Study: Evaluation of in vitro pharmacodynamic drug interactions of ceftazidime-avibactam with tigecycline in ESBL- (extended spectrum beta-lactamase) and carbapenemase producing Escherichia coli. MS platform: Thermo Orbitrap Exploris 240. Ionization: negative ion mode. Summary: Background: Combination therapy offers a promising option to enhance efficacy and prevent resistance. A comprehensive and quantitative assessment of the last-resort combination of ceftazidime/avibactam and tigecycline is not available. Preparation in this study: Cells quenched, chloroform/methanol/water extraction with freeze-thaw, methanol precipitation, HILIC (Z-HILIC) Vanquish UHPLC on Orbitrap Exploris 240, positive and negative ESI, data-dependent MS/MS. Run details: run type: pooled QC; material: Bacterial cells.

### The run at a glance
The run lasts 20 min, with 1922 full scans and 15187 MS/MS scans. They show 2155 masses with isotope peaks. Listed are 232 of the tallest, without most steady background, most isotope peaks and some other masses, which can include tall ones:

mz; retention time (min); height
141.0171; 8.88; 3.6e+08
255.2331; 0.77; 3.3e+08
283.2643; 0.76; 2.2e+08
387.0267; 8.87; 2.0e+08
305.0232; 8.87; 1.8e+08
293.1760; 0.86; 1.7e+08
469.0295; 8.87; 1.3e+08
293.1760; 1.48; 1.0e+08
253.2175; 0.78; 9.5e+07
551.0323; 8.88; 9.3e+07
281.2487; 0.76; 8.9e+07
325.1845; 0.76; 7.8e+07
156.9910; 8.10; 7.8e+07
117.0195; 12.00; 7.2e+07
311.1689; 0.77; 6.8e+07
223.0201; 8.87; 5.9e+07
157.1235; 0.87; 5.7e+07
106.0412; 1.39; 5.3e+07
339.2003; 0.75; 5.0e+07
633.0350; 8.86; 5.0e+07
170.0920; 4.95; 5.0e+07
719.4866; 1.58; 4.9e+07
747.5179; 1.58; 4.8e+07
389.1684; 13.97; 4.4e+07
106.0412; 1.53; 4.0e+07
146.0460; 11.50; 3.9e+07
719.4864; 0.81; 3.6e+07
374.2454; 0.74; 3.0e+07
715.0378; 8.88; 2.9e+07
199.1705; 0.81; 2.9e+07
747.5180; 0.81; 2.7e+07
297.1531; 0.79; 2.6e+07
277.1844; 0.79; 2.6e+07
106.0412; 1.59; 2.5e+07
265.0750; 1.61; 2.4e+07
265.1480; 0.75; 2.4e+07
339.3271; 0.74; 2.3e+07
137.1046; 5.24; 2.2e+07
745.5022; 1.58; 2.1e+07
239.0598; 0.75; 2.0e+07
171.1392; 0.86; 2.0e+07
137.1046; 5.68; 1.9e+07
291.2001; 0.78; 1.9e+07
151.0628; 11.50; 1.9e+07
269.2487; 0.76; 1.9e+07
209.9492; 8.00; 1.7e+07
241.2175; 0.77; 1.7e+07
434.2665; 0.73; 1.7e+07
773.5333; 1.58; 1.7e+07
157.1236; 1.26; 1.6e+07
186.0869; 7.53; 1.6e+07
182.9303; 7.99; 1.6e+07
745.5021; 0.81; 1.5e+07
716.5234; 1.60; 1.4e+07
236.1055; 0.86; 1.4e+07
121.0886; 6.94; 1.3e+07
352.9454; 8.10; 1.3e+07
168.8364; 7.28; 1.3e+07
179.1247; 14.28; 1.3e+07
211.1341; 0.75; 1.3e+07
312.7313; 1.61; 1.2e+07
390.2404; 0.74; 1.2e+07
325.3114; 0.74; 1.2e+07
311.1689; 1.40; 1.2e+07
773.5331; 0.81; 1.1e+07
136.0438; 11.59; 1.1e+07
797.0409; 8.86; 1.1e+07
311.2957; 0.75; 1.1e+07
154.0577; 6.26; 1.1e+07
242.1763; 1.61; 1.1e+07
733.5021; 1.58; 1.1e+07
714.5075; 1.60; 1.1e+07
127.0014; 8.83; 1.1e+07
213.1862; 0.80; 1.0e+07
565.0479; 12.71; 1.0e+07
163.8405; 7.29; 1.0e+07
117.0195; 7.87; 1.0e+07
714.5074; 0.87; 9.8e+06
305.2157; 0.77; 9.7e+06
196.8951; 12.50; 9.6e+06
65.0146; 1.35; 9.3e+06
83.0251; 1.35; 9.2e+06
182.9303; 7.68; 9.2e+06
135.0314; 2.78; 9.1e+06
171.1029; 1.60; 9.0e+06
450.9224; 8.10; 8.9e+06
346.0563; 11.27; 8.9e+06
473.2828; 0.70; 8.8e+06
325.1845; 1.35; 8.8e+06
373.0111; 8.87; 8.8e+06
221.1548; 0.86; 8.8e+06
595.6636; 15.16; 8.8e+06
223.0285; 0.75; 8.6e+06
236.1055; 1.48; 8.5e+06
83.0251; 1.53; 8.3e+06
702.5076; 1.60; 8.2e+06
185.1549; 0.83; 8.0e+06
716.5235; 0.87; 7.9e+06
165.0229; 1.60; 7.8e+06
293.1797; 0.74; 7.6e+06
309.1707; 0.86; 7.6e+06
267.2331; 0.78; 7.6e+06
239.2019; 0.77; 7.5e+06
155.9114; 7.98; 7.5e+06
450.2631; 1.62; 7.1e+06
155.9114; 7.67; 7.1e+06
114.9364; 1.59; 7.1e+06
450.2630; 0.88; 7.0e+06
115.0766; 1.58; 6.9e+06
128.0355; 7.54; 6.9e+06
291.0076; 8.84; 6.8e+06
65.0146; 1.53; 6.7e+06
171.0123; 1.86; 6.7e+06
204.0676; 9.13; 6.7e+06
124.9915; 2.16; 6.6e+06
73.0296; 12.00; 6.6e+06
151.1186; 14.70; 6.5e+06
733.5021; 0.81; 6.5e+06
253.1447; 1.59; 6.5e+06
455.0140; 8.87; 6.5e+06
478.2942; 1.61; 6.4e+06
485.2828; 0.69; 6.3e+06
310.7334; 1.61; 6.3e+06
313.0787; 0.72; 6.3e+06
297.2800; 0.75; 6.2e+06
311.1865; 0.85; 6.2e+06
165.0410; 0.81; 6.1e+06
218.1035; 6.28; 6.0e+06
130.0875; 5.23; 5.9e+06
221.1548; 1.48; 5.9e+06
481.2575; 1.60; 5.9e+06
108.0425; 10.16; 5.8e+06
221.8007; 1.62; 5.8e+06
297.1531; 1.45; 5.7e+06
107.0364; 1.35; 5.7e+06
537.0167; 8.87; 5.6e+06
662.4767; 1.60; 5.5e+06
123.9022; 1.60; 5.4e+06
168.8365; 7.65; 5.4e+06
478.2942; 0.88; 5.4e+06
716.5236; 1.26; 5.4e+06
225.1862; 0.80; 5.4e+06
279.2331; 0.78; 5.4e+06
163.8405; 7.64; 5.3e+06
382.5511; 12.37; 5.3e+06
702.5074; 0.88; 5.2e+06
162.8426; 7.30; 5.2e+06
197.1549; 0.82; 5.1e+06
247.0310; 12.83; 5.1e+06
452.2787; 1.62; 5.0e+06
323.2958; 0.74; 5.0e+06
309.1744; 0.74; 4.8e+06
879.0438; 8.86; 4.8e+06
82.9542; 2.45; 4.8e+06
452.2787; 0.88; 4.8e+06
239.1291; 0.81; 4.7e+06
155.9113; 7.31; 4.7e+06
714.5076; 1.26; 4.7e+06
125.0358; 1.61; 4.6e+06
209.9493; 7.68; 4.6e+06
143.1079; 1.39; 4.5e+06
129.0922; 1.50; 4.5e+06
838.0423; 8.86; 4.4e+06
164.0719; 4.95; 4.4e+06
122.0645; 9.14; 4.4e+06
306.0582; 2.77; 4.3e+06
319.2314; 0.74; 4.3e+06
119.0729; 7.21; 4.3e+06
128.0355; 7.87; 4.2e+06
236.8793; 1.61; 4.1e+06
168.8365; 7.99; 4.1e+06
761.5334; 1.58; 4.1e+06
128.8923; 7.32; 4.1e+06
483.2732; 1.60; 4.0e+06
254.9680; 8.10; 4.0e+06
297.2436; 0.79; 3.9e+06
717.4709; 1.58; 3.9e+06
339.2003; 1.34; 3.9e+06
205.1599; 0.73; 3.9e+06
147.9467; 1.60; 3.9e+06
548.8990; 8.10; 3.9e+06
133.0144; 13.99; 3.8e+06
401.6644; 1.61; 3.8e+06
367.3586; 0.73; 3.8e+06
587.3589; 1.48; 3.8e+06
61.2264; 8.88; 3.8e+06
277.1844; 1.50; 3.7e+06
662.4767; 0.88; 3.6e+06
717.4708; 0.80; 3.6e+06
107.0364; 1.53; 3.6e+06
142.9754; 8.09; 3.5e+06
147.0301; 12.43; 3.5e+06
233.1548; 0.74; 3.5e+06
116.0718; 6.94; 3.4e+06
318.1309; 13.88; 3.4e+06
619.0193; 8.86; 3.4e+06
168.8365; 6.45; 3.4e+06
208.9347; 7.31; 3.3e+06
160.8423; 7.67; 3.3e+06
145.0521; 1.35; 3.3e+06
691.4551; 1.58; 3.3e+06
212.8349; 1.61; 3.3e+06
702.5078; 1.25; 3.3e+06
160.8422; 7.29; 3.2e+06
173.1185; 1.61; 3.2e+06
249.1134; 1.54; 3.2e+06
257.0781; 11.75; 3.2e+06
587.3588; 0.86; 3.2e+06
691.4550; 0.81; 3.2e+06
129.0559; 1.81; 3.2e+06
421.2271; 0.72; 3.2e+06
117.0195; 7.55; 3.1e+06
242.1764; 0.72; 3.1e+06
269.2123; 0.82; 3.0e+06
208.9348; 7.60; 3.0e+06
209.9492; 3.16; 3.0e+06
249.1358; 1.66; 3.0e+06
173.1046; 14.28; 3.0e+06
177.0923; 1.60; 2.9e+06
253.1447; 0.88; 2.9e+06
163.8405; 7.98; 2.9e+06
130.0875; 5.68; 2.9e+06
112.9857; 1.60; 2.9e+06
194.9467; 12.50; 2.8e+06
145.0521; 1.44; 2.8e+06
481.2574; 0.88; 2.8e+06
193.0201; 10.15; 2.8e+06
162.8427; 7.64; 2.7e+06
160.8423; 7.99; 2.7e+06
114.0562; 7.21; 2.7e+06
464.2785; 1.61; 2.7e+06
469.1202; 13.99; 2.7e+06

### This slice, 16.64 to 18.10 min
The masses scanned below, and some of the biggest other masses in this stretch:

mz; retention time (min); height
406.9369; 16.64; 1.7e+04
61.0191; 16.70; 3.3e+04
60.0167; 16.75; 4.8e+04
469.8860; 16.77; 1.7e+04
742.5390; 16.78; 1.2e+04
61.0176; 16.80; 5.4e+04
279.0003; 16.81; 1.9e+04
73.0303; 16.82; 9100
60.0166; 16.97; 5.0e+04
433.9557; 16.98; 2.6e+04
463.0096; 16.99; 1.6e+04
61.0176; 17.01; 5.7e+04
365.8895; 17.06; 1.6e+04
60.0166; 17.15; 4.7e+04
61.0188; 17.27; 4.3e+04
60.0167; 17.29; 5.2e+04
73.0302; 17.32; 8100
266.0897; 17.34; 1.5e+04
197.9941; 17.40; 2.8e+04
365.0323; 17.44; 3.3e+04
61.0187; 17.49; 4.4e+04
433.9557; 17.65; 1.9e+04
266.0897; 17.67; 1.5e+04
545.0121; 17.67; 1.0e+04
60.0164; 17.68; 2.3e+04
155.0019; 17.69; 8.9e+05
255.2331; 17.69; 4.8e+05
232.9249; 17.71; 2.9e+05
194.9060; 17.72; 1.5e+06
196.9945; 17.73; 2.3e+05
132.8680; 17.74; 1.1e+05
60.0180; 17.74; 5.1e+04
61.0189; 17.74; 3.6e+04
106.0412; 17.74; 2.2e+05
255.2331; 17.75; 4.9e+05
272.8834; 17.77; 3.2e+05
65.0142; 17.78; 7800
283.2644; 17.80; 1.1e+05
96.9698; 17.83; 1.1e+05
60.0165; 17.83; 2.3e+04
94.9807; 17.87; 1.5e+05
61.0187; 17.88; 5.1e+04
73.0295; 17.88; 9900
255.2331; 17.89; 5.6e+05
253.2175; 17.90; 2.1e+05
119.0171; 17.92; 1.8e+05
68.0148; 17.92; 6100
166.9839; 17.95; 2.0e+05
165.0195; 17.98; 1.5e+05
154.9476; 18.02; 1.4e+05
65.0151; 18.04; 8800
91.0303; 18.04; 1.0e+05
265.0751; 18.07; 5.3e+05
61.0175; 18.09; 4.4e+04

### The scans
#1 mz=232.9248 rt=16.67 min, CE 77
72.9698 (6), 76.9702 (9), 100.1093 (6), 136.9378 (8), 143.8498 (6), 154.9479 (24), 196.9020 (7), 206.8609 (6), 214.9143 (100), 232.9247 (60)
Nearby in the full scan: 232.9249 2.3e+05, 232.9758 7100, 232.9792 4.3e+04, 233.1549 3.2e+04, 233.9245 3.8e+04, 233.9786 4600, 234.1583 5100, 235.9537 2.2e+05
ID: Likely inorganic or metal-containing ion.

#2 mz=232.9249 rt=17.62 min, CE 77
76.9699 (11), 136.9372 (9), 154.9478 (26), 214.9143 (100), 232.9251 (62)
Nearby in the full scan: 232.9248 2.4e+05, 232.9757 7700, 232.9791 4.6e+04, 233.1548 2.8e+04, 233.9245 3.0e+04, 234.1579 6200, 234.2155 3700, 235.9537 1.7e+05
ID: Likely inorganic or metal-containing ion.

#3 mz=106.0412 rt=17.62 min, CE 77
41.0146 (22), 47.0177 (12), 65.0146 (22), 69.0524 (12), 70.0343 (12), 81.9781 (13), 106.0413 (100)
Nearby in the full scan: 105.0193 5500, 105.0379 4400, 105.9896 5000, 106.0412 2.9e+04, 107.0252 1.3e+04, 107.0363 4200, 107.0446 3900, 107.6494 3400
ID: Likely formula C5H5N3 ([M-H]-, ion C5H4N3-).

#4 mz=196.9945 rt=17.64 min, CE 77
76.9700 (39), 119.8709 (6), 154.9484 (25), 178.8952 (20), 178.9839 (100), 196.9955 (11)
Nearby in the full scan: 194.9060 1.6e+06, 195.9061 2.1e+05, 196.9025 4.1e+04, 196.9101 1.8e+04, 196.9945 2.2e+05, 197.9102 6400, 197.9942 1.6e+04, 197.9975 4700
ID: Likely inorganic or metal-containing ion.

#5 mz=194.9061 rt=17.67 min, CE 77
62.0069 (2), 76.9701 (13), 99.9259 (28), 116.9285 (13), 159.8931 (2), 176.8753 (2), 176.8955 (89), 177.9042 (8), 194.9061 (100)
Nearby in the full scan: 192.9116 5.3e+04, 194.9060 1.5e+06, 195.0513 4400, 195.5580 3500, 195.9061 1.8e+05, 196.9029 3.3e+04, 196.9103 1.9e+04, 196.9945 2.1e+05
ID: Likely inorganic or metal-containing ion.

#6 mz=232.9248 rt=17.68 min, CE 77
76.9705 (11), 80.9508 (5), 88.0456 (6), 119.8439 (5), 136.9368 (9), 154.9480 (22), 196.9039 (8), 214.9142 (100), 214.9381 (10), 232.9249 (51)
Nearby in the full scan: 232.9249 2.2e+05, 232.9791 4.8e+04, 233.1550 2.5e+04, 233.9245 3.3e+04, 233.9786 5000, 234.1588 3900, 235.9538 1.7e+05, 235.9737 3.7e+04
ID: Likely inorganic or metal-containing ion.

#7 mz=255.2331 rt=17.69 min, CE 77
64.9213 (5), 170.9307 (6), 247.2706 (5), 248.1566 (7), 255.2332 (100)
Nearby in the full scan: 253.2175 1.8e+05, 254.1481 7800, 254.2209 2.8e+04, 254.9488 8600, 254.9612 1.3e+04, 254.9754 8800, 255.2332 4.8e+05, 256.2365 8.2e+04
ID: Composition C16H31O2-; not identified further.

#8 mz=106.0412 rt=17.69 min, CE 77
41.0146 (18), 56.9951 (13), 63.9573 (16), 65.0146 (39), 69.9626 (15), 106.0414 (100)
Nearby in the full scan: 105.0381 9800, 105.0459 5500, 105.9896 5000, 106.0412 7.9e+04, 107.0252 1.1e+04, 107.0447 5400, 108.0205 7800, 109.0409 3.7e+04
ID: Likely formula C5H5N3 ([M-H]-, ion C5H4N3-).
Annotated peaks:
- 65.0146: C3HN2- (loss of C2H3N)
- 106.0414: precursor

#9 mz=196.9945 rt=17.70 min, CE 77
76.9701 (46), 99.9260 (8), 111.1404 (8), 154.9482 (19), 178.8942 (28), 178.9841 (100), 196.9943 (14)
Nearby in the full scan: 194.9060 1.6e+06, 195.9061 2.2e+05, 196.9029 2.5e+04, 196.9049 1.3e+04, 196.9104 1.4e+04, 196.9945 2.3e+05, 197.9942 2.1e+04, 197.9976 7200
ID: Likely inorganic or metal-containing ion.

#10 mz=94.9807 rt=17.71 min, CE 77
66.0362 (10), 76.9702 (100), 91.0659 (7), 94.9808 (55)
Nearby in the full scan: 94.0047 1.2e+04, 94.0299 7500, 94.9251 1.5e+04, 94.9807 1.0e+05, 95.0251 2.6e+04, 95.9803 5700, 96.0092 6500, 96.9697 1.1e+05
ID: Tentative composition CH3O3S-.
Annotated peaks:
- 76.9702: CHO2S- (loss of H2O)
- 94.9808: precursor

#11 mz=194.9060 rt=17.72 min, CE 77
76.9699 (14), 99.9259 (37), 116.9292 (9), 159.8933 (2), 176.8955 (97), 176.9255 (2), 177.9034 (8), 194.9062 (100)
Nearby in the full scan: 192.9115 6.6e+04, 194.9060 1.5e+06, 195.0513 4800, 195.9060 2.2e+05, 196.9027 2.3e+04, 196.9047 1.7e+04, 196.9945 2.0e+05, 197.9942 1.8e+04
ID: Likely inorganic or metal-containing ion.

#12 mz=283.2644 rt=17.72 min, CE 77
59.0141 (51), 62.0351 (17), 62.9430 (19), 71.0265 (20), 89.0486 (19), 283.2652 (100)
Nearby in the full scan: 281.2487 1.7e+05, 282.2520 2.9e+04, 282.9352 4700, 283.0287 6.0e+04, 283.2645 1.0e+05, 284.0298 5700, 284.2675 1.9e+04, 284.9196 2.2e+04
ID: Likely formula C18H36O2 ([M-H]-, ion C18H35O2-).

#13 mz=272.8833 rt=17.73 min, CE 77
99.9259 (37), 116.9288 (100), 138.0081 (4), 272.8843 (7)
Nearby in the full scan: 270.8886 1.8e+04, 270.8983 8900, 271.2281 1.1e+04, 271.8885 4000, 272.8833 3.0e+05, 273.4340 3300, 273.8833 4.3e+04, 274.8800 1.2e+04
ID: Likely inorganic or metal-containing ion. This scan alone may not settle the call.

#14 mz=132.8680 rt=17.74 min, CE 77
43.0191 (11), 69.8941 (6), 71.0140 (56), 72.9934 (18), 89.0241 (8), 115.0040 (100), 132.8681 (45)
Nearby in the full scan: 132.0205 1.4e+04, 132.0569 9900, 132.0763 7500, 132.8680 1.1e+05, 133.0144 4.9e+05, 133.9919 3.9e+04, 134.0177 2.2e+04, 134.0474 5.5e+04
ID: Not annotated. The spectrum may be mixed.

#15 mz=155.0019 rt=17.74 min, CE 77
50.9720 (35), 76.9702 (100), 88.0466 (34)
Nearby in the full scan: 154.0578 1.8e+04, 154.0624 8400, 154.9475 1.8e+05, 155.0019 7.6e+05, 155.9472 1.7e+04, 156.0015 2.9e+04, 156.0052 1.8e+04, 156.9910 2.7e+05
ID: Tentative composition C3H7O5S-.
Structure candidates for C3H8O5S [M-H]-, most likely first:
- methyl 2,2-dihydroxyethanesulfonate, COS(=O)(=O)CC(O)O (0.14)
- 2-hydroxypropan-2-yl hydrogen sulfate, CC(C)(O)OS(=O)(=O)O (0.03)
- not listed (0.83)
Annotated peaks:
- 76.9702: CHO2S- (loss of C2H6O3)

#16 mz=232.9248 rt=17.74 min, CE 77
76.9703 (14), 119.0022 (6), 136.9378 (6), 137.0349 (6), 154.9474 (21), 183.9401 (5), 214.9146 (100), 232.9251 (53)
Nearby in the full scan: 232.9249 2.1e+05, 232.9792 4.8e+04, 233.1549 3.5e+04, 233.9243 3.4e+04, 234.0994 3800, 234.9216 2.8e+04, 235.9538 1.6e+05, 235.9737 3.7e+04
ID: Likely inorganic or metal-containing ion.

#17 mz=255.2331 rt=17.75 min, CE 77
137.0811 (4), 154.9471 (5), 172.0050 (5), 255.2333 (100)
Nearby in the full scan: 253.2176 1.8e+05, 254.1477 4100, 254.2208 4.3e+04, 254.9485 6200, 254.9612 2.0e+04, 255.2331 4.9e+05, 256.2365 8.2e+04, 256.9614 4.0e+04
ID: Composition C16H31O2-; not identified further.

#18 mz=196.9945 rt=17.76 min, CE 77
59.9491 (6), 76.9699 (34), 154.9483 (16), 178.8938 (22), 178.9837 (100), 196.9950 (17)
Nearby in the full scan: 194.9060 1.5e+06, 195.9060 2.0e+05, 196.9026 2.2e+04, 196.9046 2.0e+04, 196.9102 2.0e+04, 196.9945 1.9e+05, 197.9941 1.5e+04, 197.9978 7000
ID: Likely inorganic or metal-containing ion.

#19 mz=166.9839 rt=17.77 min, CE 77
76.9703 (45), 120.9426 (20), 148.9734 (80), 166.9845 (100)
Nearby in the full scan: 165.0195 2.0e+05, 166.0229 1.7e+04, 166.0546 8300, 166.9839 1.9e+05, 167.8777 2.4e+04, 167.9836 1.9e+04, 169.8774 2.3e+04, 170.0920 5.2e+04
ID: Likely inorganic or metal-containing ion.

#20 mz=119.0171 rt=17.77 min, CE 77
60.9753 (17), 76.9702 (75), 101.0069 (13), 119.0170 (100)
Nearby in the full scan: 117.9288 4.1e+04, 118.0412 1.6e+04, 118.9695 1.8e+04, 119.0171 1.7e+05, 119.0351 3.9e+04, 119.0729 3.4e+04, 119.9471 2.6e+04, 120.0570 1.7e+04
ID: Tentative composition C4H7O2S-. Likely class: Sulfonyls.
Annotated peaks:
- 60.9753: CHOS- (loss of C3H6O)
- 76.9702: CHO2S- (loss of C3H6)
- 101.0069: C4H5OS- (loss of H2O)
- 119.0170: precursor

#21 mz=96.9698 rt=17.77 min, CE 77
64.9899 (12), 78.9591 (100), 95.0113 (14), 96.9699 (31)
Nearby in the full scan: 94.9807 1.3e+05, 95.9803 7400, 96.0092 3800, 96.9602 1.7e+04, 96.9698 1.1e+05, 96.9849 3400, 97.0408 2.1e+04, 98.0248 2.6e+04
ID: Tentative composition CH2ClO3-.
Structure candidates for CH3ClO3 [M-H]-, most likely first:
- chloromethanetriol, OC(O)(O)Cl (0.37)
- not listed (0.63)
Annotated peaks:
- 78.9591: CClO2- (loss of H2O)
- 96.9699: precursor

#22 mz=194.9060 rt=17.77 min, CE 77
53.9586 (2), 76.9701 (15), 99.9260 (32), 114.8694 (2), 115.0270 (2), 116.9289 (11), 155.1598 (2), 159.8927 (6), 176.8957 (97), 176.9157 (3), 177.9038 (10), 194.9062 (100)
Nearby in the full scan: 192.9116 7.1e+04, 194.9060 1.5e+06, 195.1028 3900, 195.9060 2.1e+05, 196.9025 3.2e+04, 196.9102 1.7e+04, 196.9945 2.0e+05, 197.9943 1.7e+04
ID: Likely inorganic or metal-containing ion.

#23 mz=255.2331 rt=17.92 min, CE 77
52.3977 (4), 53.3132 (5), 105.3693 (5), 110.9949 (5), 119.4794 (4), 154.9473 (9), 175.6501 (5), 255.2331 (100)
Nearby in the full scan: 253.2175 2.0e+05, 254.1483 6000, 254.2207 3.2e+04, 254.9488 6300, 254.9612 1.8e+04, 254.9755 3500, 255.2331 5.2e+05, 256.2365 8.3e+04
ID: Composition C16H31O2-; not identified further. This scan alone may not settle the call.

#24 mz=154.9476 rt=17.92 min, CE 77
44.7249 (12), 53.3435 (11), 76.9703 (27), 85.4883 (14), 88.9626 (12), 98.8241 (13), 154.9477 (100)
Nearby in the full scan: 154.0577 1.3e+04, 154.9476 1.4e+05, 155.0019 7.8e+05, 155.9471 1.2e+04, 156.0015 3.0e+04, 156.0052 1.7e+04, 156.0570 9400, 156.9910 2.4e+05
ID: Tentative composition C2H3O4S2-. This scan alone may not settle the call. The spectrum may be mixed.

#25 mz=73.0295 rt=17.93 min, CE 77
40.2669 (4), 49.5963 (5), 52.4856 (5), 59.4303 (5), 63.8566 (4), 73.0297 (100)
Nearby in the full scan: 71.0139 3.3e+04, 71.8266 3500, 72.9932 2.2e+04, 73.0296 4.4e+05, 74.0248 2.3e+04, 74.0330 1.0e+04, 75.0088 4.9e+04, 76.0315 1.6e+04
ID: Composition C3H5O2-; not identified further. This scan alone may not settle the call.

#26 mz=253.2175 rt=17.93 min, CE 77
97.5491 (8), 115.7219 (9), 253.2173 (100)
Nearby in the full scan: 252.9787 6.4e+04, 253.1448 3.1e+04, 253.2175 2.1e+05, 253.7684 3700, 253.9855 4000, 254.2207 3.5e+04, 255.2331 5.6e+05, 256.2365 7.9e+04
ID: Composition C16H29O2-; not identified further. This scan alone may not settle the call.

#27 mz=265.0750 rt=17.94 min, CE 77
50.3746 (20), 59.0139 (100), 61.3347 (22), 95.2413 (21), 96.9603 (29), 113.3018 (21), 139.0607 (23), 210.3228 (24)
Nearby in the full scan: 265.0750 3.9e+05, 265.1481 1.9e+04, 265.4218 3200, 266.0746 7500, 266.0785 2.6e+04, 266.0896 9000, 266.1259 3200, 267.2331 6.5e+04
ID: Tentative composition C10H17O6S-.
Annotated peaks:
- 59.0139: C2H3O2-
- 96.9603: HO4S-
- 139.0607: C4H11O5-

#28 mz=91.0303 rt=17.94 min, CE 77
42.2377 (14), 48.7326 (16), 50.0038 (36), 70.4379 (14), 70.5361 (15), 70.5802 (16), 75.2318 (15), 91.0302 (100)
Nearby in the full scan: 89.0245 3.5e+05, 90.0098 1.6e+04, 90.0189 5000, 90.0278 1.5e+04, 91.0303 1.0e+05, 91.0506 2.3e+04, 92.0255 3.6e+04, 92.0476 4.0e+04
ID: Composition C5H3N2-; not identified further. This scan alone may not settle the call.

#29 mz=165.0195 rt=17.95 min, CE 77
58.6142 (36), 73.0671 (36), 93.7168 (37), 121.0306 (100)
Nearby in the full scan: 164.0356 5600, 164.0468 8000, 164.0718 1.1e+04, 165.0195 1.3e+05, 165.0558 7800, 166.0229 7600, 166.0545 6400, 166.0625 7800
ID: Composition C8H5O4-; not identified further. This scan alone may not settle the call. Some main peaks are unassigned, so the spectrum may be mixed.

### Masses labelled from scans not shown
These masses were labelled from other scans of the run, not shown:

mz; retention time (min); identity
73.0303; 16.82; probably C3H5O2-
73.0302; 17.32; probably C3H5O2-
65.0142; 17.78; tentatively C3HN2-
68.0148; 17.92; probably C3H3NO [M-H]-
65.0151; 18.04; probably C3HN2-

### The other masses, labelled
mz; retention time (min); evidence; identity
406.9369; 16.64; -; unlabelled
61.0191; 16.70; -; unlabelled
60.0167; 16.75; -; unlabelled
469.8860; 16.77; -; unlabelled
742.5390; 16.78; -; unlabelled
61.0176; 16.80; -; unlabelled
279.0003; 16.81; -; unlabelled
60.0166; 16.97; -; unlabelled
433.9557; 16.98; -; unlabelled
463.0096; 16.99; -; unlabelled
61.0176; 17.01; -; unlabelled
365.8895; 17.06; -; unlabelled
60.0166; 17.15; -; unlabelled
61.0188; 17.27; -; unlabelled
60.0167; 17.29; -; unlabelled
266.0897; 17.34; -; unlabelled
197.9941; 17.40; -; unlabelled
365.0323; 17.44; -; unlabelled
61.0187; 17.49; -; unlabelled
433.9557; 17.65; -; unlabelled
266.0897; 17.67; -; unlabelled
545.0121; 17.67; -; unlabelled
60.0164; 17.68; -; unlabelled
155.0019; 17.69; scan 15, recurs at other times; tentatively C3H7O5S- (perhaps background, or a peak's tail)
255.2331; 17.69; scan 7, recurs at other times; probably C16H31O2- (perhaps background, or a peak's tail)
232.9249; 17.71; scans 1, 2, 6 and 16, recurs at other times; probably an inorganic or metal-containing ion (perhaps background, or a peak's tail)
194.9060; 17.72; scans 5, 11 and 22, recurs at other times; probably an inorganic or metal-containing ion (perhaps background, or a peak's tail)
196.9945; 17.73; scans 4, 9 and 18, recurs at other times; probably an inorganic or metal-containing ion (perhaps background, or a peak's tail)
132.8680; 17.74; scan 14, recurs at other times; unlabelled (perhaps background, or a peak's tail)
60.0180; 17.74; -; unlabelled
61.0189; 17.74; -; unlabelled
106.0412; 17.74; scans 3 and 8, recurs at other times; probably C5H5N3 [M-H]- (perhaps background, or a peak's tail)
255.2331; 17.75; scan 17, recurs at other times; probably C16H31O2- (perhaps background, or a peak's tail)
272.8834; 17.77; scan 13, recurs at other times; probably an inorganic or metal-containing ion (perhaps background, or a peak's tail)
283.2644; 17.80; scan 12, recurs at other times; probably C18H36O2 [M-H]- (perhaps background, or a peak's tail)
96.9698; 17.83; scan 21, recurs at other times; tentatively CH2ClO3- (perhaps background, or a peak's tail)
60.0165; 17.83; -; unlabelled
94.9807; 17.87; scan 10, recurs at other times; tentatively CH3O3S- (perhaps background, or a peak's tail)
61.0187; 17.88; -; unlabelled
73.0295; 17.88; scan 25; probably C3H5O2-
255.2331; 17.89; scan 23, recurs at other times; probably C16H31O2- (perhaps background, or a peak's tail)
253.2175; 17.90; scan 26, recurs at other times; probably C16H29O2- (perhaps background, or a peak's tail)
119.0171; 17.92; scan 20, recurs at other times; tentatively C4H7O2S- (perhaps background, or a peak's tail)
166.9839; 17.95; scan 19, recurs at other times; probably an inorganic or metal-containing ion (perhaps background, or a peak's tail)
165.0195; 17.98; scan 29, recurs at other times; probably C8H5O4- (the spectrum may be mixed) (perhaps background, or a peak's tail)
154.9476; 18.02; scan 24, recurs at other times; tentatively C2H3O4S2- (the spectrum may be mixed) (perhaps background, or a peak's tail)
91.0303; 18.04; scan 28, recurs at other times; probably C5H3N2- (perhaps background, or a peak's tail)
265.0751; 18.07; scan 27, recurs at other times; tentatively C10H17O6S- (perhaps background, or a peak's tail)
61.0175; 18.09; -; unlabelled